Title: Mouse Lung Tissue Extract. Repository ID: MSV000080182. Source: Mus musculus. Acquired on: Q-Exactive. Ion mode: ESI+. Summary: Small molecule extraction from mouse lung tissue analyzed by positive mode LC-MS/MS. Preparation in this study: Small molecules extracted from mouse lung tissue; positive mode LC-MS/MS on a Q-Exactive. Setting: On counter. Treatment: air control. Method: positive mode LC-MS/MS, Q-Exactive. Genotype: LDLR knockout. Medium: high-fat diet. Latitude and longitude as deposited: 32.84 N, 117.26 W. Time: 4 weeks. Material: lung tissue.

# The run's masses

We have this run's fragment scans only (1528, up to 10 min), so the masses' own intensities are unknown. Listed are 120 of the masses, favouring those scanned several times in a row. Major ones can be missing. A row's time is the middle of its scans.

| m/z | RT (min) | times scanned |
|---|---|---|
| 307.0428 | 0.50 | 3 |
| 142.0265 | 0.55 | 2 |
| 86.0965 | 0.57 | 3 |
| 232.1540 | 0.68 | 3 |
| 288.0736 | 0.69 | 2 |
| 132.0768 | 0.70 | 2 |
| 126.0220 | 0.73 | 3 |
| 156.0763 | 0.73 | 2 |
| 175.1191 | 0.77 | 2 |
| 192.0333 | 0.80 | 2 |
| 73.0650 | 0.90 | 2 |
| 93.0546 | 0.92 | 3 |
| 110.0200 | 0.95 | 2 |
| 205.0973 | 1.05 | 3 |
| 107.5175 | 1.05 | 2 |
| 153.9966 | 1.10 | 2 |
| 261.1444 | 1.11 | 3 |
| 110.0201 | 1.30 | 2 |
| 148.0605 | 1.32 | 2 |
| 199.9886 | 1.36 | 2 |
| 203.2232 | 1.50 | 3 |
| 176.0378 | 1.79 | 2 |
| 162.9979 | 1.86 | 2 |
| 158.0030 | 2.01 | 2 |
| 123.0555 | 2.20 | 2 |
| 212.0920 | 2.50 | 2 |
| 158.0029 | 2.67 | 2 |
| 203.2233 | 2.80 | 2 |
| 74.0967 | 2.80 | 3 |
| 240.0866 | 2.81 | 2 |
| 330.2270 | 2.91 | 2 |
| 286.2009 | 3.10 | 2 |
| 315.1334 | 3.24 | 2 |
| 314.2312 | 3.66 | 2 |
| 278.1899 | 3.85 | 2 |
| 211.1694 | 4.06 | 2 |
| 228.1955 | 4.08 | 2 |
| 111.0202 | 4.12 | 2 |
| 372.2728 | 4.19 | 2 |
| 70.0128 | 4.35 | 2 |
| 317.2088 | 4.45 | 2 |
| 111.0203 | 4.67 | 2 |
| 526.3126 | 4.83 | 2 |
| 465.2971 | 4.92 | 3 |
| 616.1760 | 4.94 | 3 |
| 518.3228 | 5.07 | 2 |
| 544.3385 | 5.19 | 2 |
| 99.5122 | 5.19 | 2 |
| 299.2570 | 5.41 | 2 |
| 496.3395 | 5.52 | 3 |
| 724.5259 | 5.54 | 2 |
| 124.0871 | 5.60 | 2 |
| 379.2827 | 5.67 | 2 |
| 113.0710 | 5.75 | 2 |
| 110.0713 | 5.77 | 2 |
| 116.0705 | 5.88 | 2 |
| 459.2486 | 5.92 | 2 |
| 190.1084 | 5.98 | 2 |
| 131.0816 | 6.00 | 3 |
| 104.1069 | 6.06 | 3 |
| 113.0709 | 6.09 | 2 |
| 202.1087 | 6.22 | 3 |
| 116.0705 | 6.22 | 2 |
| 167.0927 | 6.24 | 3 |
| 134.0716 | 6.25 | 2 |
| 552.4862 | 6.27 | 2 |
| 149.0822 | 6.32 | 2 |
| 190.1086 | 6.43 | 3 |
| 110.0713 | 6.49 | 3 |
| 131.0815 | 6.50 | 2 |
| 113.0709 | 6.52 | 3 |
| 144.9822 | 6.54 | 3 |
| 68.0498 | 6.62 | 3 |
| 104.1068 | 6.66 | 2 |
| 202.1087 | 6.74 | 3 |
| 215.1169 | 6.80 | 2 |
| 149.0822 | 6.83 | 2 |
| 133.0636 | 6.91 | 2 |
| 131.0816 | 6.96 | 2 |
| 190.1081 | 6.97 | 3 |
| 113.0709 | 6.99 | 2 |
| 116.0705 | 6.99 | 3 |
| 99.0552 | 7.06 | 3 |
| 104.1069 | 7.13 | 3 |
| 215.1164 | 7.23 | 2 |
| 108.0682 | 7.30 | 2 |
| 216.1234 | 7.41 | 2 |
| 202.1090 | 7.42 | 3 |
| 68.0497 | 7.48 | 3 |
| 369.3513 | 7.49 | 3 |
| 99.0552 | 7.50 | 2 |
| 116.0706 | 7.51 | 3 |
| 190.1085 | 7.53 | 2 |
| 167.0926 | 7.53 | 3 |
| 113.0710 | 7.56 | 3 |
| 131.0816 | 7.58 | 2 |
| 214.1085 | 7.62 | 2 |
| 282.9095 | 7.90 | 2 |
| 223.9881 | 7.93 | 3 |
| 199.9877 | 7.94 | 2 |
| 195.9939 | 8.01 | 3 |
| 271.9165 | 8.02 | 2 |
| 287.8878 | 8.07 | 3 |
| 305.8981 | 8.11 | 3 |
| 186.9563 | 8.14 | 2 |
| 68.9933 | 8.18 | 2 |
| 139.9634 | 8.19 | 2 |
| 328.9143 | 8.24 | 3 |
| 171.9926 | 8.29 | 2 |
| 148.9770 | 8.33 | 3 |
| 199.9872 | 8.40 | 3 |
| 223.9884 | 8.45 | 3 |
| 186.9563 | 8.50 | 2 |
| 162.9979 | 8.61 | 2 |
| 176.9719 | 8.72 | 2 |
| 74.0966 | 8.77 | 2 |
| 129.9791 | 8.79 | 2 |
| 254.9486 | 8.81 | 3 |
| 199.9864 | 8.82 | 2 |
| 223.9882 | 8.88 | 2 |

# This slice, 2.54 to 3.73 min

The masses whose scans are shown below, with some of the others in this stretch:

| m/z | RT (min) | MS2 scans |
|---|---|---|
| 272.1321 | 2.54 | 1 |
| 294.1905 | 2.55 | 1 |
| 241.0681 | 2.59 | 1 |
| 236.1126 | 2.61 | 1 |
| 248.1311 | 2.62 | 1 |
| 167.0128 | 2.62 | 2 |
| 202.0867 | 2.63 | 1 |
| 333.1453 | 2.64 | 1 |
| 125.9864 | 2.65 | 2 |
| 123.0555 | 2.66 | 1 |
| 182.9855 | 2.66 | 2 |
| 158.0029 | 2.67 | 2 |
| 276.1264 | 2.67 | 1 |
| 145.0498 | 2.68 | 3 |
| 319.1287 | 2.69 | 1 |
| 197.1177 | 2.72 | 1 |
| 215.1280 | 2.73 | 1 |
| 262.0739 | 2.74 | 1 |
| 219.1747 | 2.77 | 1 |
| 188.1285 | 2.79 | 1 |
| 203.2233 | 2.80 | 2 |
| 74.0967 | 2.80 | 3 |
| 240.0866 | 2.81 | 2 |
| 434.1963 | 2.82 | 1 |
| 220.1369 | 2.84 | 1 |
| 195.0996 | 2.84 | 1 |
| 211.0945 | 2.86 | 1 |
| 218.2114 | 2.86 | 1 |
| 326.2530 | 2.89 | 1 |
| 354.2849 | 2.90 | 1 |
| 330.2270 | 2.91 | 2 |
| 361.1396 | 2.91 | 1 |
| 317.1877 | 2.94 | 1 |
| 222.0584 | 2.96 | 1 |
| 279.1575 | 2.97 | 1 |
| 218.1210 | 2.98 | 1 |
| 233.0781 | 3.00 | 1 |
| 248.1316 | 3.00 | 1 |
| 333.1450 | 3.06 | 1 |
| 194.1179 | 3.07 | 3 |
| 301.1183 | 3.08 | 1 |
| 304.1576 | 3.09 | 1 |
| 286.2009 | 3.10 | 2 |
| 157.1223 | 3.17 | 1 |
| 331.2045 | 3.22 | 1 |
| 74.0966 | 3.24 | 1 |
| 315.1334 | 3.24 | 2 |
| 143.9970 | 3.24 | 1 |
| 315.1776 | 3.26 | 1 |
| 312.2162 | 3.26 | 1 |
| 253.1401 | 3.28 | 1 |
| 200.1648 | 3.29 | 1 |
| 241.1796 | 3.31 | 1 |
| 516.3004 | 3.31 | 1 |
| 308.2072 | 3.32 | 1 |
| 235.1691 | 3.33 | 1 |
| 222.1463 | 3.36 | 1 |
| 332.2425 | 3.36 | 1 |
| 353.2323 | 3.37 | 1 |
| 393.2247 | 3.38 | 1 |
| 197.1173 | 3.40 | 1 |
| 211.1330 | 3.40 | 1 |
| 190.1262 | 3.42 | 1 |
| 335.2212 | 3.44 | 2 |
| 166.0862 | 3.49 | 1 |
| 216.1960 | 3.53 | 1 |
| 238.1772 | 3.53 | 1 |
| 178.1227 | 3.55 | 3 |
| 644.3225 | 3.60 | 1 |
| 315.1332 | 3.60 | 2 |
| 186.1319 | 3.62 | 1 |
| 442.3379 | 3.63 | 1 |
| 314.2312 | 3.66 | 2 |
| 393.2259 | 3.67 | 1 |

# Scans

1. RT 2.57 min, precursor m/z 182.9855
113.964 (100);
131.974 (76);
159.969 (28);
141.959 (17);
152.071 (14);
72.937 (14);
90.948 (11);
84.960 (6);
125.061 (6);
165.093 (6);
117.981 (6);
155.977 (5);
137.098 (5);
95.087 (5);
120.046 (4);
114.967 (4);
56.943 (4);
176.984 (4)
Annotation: Reads as inorganic or metal-containing ion. Confidence 0.80.

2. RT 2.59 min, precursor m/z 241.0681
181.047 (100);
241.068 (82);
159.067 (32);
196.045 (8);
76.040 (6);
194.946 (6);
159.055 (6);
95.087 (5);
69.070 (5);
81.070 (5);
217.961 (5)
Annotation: Precursor loses C2H4O2 to 181.047. [M+Na]+ of C9H14O6, probably triacetin, CC(=O)OCC(COC(C)=O)OC(C)=O. Confidence 0.84. Class: Glycerolipids. This scan alone may not settle the call.
Chance of each structure for C9H14O6 [M+Na]+:
  triacetin, CC(=O)OCC(COC(C)=O)OC(C)=O, p=0.84
  other, p=0.16

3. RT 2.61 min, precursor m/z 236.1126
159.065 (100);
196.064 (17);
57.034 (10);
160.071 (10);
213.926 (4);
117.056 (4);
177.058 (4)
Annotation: Elutes with scan 2, and together they fit one molecule, C9H14O6, as [M+Na]+ there and [M+NH4]+ here. [M+NH4]+ of C9H14O6, probably triacetin, CC(=O)OCC(COC(C)=O)OC(C)=O. Confidence 0.73.
Chance of each structure for C9H14O6 [M+NH4]+:
  triacetin, CC(=O)OCC(COC(C)=O)OC(C)=O, p=0.73
  1,1-diacetyloxypropan-2-yl acetate, CC(=O)OC(C)C(OC(C)=O)OC(C)=O, p=0.09
  2,2-diacetyloxypropyl acetate, CC(=O)OCC(C)(OC(C)=O)OC(C)=O, p=0.04
  other, p=0.14

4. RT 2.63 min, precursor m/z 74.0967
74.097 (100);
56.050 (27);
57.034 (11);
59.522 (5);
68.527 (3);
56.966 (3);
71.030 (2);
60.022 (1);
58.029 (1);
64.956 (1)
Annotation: Ion formula probably C4H12N+. This scan alone may not settle the call.

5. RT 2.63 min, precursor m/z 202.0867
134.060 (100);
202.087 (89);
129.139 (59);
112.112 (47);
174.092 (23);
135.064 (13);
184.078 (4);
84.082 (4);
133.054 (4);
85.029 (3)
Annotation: The ion is C12H12NO2+. Confidence 0.92.
Chance of each structure for C12H11NO2 [M+H]+:
  1H-indol-5-yl cyclopropanecarboxylate, O=C(Oc1ccc2[nH]ccc2c1)C1CC1, p=0.08
  1H-indol-3-yl but-2-enoate, CC=CC(=O)Oc1c[nH]c2ccccc12, p=0.04
  other, p=0.88

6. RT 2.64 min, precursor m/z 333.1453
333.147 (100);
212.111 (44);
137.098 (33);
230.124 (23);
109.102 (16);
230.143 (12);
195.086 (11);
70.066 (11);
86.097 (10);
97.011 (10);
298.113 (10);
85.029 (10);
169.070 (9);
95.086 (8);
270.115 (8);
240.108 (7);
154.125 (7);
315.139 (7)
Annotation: Likely formula C14H24N2O5S ([M+H]+, ion C14H25N2O5S+). This scan alone may not settle the call. Confidence 0.72.
Chance of each structure for C14H24N2O5S [M+H]+:
  O=C(O)CCCCCCCC1NC(C(=O)NCC(=O)O)CS1 (in silico), p=0.12
  other, p=0.88

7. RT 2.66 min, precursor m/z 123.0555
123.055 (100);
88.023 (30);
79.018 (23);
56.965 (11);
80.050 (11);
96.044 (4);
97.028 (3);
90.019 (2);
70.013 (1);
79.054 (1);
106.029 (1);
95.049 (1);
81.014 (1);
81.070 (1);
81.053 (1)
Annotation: Precursor loses HCN to 96.044, HNCO to 80.050. Likely formula C6H6N2O ([M+H]+, ion C6H7N2O+).

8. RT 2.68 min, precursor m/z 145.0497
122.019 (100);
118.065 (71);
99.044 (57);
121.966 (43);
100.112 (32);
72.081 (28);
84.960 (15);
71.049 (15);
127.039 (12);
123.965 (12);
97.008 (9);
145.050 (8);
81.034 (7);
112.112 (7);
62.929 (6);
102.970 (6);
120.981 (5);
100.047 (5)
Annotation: Precursor loses H2O to 127.039, CH2O2 to 99.044, C2H2O3 to 71.049. The ion is C6H9O4+. Much of the strong signal is not assigned to this ion.

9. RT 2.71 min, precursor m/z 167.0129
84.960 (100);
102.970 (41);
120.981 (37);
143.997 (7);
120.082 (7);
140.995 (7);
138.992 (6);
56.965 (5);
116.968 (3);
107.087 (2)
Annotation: Reads as inorganic or metal-containing ion. Confidence 0.80.

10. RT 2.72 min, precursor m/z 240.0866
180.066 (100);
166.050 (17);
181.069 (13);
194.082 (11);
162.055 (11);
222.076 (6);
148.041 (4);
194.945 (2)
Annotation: Assigned ions: 194.082 C10H12NO3+, 180.066 C9H10NO3+, 166.050 C8H8NO3+, 162.055 C9H8NO2+. The ion is C11H14NO5+. Confidence 1.00.

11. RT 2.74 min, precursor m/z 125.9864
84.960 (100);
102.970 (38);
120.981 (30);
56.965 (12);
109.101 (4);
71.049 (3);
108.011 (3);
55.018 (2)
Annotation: Likely calcium adduct ion: CaC3H4NO2+. Confidence 0.65.

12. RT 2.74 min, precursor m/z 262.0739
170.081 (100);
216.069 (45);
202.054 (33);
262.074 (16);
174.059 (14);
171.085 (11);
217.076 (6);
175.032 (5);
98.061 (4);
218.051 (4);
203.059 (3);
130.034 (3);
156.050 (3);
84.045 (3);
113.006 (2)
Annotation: Precursor loses CH2O2 to 216.069, C2H4O2 to 202.054. Fragments: 216.069 C9H14NO3S+, 202.054 C8H12NO3S+, 170.081 C8H12NO3+. Ion formula probably C10H16NO5S+. Confidence 0.75.

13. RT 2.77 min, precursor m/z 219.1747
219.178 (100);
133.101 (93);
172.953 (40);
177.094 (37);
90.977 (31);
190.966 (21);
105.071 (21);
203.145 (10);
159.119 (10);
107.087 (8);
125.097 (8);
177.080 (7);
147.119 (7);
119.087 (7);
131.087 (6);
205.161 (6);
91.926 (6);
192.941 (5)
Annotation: Small ions: 133.101 C10H13+, 125.097 C8H13O+, 119.087 C9H11+, 107.087 C8H11+, 105.071 C8H9+. Formula: undetermined. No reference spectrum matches.

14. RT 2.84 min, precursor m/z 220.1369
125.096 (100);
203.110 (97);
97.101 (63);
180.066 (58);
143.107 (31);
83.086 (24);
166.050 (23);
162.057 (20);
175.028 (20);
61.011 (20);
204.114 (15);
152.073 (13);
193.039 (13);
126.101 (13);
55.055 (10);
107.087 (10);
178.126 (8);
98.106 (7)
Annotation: Precursor loses NH3 to 203.110. Assigned product ions: 203.110 C10H19O2S+, 125.096 C8H13O+, 97.101 C7H13+. Ion formula probably C10H22NO2S+. Confidence 0.65.

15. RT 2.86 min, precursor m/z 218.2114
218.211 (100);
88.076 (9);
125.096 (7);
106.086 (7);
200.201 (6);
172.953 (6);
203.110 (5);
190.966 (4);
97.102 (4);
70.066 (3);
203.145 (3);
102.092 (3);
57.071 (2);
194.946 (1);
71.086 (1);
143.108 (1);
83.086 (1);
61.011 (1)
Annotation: Fragments: 200.201 C12H26NO+, 97.102 C7H13+, 71.086 C5H11+, 57.071 C4H9+. The ion is C12H28NO2+. Confidence 1.00. Class: Fatty Acyls.

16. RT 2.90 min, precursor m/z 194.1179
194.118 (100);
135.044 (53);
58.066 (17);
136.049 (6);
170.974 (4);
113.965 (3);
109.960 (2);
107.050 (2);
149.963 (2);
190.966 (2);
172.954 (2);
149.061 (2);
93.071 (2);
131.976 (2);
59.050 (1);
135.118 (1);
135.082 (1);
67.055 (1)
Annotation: Assigned ions: 135.044 C8H7O2+, 107.050 C7H7O+, 58.066 C3H8N+. The ion is C11H16NO2+. Confidence 0.99.
Chance of each structure for C11H16NO2 [M]+:
  (4-carboxyphenyl)methyl-trimethylazanium, C[N+](C)(C)Cc1ccc(C(=O)O)cc1, p=0.15
  C[N+](C)(C)CC(=O)c1ccc(O)cc1 (in silico), p=0.07
  other, p=0.78

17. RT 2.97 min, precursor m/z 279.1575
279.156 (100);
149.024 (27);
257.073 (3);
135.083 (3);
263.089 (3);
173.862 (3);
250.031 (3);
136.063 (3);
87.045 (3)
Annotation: Small ions: 87.045 C4H7O2+. Tentative formulas, best first: C16H23O4+ 0.31. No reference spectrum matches.

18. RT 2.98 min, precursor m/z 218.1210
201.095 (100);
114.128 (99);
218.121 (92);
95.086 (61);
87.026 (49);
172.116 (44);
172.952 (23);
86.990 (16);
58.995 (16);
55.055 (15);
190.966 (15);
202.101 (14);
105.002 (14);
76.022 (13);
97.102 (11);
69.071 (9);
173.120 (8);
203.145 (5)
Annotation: Fragments: 201.095 C10H17O2S+, 114.128 C7H16N+, 95.086 C7H11+. Likely formula C10H19NO2S ([M+H]+, ion C10H20NO2S+). Confidence 0.98. Class: Carboxylic acids and derivatives.
Chance of each structure for C10H19NO2S [M+H]+:
  2-hexyl-1,3-thiazolidine-4-carboxylic acid, CCCCCCC1NC(C(=O)O)CS1, p=0.38
  other, p=0.62

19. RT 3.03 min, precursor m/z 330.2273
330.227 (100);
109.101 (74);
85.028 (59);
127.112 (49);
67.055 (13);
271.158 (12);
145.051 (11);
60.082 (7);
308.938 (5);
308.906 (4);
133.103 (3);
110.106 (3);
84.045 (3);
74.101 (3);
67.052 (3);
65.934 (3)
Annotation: Level 3: CAR 10:1;O | C17H31NO5 | [M+H]+.

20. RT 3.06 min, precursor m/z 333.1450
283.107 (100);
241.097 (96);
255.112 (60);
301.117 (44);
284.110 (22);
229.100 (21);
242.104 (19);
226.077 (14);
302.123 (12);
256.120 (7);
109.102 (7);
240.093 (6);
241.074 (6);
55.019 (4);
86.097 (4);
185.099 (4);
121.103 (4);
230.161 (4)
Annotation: Likely formula C17H20N2O5 ([M+H]+, ion C17H21N2O5+). Confidence 0.96.

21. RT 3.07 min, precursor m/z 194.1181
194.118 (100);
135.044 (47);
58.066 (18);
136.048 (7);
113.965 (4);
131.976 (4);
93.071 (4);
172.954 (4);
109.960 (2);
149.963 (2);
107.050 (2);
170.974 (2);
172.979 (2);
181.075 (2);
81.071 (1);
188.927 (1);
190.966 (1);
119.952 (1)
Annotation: Fragments: 135.044 C8H7O2+, 107.050 C7H7O+, 93.071 C7H9+, 58.066 C3H8N+. The ion is C11H16NO2+. Confidence 0.99.
Chance of each structure for C11H16NO2 [M]+:
  (4-carboxyphenyl)methyl-trimethylazanium, C[N+](C)(C)Cc1ccc(C(=O)O)cc1, p=0.15
  C[N+](C)(C)CC(=O)c1ccc(O)cc1 (in silico), p=0.07
  other, p=0.78

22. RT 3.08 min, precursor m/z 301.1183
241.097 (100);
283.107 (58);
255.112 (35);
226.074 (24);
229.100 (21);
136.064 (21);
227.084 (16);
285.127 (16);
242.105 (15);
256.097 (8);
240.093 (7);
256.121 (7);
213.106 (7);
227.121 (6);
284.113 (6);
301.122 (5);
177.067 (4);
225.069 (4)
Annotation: Precursor loses H2O to 283.107, CH2O2 to 255.112, C2H4O2 to 241.097. Likely formula C16H16N2O4 ([M+H]+, ion C16H17N2O4+). Confidence 0.89.
Chance of each structure for C16H16N2O4 [M+H]+:
  C=CC1=C(C)C(=CC2=NC(=O)C(CCC(=O)O)=C2C)NC1=O, p=0.16
  other, p=0.84

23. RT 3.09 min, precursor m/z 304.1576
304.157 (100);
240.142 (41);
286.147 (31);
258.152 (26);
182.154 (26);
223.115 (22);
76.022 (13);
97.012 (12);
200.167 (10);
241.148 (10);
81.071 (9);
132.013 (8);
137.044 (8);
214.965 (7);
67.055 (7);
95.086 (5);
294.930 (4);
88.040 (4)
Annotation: Likely formula C14H25NO4S ([M+H]+, ion C14H26NO4S+). Confidence 0.94. Class: Carboxylic acids and derivatives.
Chance of each structure for C14H25NO4S [M+H]+:
  O=C(O)CCCCCCCCCC1NC(C(=O)O)CS1 (in silico), p=0.15
  other, p=0.85

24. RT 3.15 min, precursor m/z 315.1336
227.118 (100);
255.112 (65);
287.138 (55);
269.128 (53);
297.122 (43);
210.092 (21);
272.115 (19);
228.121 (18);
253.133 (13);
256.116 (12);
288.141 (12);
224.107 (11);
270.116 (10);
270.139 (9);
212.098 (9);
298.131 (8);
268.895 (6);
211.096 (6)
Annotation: Likely formula C17H18N2O4 ([M+H]+, ion C17H19N2O4+). Confidence 0.96. Class: Tetrapyrroles and derivatives.
Chance of each structure for C17H18N2O4 [M+H]+:
  C=CC1=C(C)C(=O)NC1=Cc1[nH]c(C=O)c(CCC(=O)O)c1C, p=0.18
  C=CC1=C(C)C(=Cc2[nH]c(C=O)c(CCC(=O)O)c2C)NC1=O, p=0.09
  other, p=0.73

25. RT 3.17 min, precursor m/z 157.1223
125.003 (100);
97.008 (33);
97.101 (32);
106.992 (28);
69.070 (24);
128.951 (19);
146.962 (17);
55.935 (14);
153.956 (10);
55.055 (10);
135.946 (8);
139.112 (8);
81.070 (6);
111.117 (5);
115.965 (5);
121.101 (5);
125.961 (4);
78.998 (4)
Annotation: Precursor loses C2H4O2 to 97.101. Likely formula C9H16O2 ([M+H]+, ion C9H17O2+). Much of the strong signal is not assigned to this ion.

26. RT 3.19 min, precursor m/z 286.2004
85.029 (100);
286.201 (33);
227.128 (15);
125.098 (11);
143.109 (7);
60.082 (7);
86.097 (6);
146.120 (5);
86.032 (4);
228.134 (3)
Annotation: The ion is C15H28NO4+. Confidence 1.00. Class: Fatty Acyls.

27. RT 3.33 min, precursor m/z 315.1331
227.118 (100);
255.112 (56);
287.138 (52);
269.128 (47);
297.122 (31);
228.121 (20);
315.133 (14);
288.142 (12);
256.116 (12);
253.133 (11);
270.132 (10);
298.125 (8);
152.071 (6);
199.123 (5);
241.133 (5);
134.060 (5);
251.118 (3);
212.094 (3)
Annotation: Peaks explained: 287.138 C16H19N2O3+, 255.112 C15H15N2O2+, 227.118 C14H15N2O+. Likely formula C17H18N2O4 ([M+H]+, ion C17H19N2O4+). Confidence 0.81. Class: Tetrapyrroles and derivatives.
Chance of each structure for C17H18N2O4 [M+H]+:
  C=CC1=C(C)C(=O)NC1=Cc1[nH]c(C=O)c(CCC(=O)O)c1C, p=0.27
  C=CC1=C(C)C(=Cc2[nH]c(C=O)c(CCC(=O)O)c2C)NC1=O, p=0.06
  other, p=0.67

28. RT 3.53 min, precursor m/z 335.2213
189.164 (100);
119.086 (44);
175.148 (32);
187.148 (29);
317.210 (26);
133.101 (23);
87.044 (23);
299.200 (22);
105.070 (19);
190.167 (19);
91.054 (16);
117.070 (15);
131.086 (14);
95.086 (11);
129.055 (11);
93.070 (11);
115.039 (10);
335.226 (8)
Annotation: Fragments: 189.164 C14H21+, 187.148 C14H19+, 175.148 C13H19+, 119.086 C9H11+. The ion is C20H31O4+. Confidence 1.00.

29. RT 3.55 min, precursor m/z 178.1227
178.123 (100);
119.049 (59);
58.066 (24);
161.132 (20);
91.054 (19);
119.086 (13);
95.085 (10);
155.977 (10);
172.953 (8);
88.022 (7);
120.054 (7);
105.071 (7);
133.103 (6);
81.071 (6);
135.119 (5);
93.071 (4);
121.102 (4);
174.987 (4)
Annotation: Likely formula C11H15NO ([M+H]+, ion C11H16NO+). Confidence 0.95.

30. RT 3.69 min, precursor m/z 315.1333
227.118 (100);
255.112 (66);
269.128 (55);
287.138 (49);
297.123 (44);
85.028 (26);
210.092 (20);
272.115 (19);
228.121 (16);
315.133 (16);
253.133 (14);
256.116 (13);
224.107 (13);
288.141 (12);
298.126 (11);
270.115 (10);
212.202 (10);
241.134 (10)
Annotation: Likely formula C17H18N2O4 ([M+H]+, ion C17H19N2O4+). Confidence 0.95. Class: Tetrapyrroles and derivatives.
Chance of each structure for C17H18N2O4 [M+H]+:
  C=CC1=C(C)C(=O)NC1=Cc1[nH]c(C=O)c(CCC(=O)O)c1C, p=0.18
  C=CC1=C(C)C(=Cc2[nH]c(C=O)c(CCC(=O)O)c2C)NC1=O, p=0.09
  other, p=0.73

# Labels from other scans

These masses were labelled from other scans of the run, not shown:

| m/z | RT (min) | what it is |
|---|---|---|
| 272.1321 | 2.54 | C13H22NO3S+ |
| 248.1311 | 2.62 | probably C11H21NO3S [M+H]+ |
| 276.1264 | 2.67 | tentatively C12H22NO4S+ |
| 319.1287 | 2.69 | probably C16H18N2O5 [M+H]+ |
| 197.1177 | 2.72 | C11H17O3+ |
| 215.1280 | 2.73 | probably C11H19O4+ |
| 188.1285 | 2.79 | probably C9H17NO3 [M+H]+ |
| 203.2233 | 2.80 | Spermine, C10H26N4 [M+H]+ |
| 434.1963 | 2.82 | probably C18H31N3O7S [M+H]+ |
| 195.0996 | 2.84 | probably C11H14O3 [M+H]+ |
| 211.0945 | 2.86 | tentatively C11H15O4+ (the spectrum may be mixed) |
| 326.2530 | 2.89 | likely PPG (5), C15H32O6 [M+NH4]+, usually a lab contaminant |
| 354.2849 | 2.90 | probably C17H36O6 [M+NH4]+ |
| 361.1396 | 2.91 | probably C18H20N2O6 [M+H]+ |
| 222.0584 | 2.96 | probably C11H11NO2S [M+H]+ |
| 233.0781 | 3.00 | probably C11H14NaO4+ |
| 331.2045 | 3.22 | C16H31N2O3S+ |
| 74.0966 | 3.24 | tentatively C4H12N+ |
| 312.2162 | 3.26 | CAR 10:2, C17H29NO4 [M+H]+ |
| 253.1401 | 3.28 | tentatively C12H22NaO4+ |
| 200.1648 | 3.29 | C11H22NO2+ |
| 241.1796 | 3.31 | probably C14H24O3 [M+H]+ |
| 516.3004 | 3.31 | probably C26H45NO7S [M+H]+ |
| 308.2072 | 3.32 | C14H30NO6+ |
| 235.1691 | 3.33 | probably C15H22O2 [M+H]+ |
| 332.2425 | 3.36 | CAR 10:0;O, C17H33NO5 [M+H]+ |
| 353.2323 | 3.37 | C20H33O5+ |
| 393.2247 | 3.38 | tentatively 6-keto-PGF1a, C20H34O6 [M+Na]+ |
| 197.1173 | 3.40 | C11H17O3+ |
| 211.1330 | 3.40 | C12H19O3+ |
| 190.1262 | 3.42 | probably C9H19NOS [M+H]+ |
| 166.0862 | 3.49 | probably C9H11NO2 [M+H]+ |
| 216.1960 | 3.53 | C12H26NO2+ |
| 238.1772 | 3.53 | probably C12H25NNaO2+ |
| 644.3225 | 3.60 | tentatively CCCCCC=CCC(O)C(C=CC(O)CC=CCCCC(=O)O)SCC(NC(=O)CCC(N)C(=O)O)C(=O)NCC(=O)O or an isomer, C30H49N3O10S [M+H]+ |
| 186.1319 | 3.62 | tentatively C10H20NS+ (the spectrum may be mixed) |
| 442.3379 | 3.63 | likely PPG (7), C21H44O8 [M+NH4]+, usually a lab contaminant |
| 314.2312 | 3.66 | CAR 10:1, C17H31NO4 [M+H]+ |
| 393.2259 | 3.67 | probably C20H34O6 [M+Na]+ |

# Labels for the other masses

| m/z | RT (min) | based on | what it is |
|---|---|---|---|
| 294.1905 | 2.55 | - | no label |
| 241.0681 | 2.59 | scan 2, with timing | probably [M+Na]+ of the molecule that gives 236.1126 (likely triacetin) |
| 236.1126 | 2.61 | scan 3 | likely triacetin, C9H14O6 [M+NH4]+ |
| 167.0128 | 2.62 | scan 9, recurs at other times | probably an inorganic or metal-containing ion (perhaps background, or a peak's tail) |
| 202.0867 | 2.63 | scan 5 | C12H12NO2+ |
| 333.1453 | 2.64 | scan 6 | probably C14H24N2O5S [M+H]+ |
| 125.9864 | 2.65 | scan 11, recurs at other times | probably a calcium adduct ion (perhaps background, or a peak's tail) |
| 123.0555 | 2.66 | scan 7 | probably C6H6N2O [M+H]+ |
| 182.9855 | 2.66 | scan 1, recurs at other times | probably an inorganic or metal-containing ion (perhaps background, or a peak's tail) |
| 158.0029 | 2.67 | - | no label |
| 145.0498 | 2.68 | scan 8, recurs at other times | probably C6H9O4+ (the spectrum may be mixed) (perhaps background, or a peak's tail) |
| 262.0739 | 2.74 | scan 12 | tentatively C10H16NO5S+ |
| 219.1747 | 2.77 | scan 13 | no label |
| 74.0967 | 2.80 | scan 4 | tentatively C4H12N+ |
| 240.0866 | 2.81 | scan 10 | C11H14NO5+ |
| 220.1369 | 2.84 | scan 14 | tentatively C10H22NO2S+ |
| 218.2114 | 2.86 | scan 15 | C12H28NO2+ |
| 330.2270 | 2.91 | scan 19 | CAR 10:1;O, C17H31NO5 [M+H]+ |
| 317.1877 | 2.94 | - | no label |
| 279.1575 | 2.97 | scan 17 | no label |
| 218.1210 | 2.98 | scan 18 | probably C10H19NO2S [M+H]+ |
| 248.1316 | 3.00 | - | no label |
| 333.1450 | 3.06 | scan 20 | probably C17H20N2O5 [M+H]+ |
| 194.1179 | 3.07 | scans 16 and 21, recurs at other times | C11H16NO2+ (perhaps background, or a peak's tail) |
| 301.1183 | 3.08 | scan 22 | probably C16H16N2O4 [M+H]+ |
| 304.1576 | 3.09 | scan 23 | probably C14H25NO4S [M+H]+ |
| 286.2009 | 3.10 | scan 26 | C15H28NO4+ |
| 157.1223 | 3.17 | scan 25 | probably C9H16O2 [M+H]+ (the spectrum may be mixed) |
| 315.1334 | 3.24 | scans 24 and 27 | probably C17H18N2O4 [M+H]+ |
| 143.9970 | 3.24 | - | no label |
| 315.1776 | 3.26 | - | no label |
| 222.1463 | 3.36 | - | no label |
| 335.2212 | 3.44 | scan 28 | C20H31O4+ |
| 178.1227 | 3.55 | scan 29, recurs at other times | probably C11H15NO [M+H]+ (perhaps background, or a peak's tail) |
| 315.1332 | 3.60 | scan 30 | probably C17H18N2O4 [M+H]+ |

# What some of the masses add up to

- At 2.61 min, 2 masses probably come from one molecule, likely triacetin (C9H14O6): 236.1126 [M+NH4]+ and 241.0681 [M+Na]+.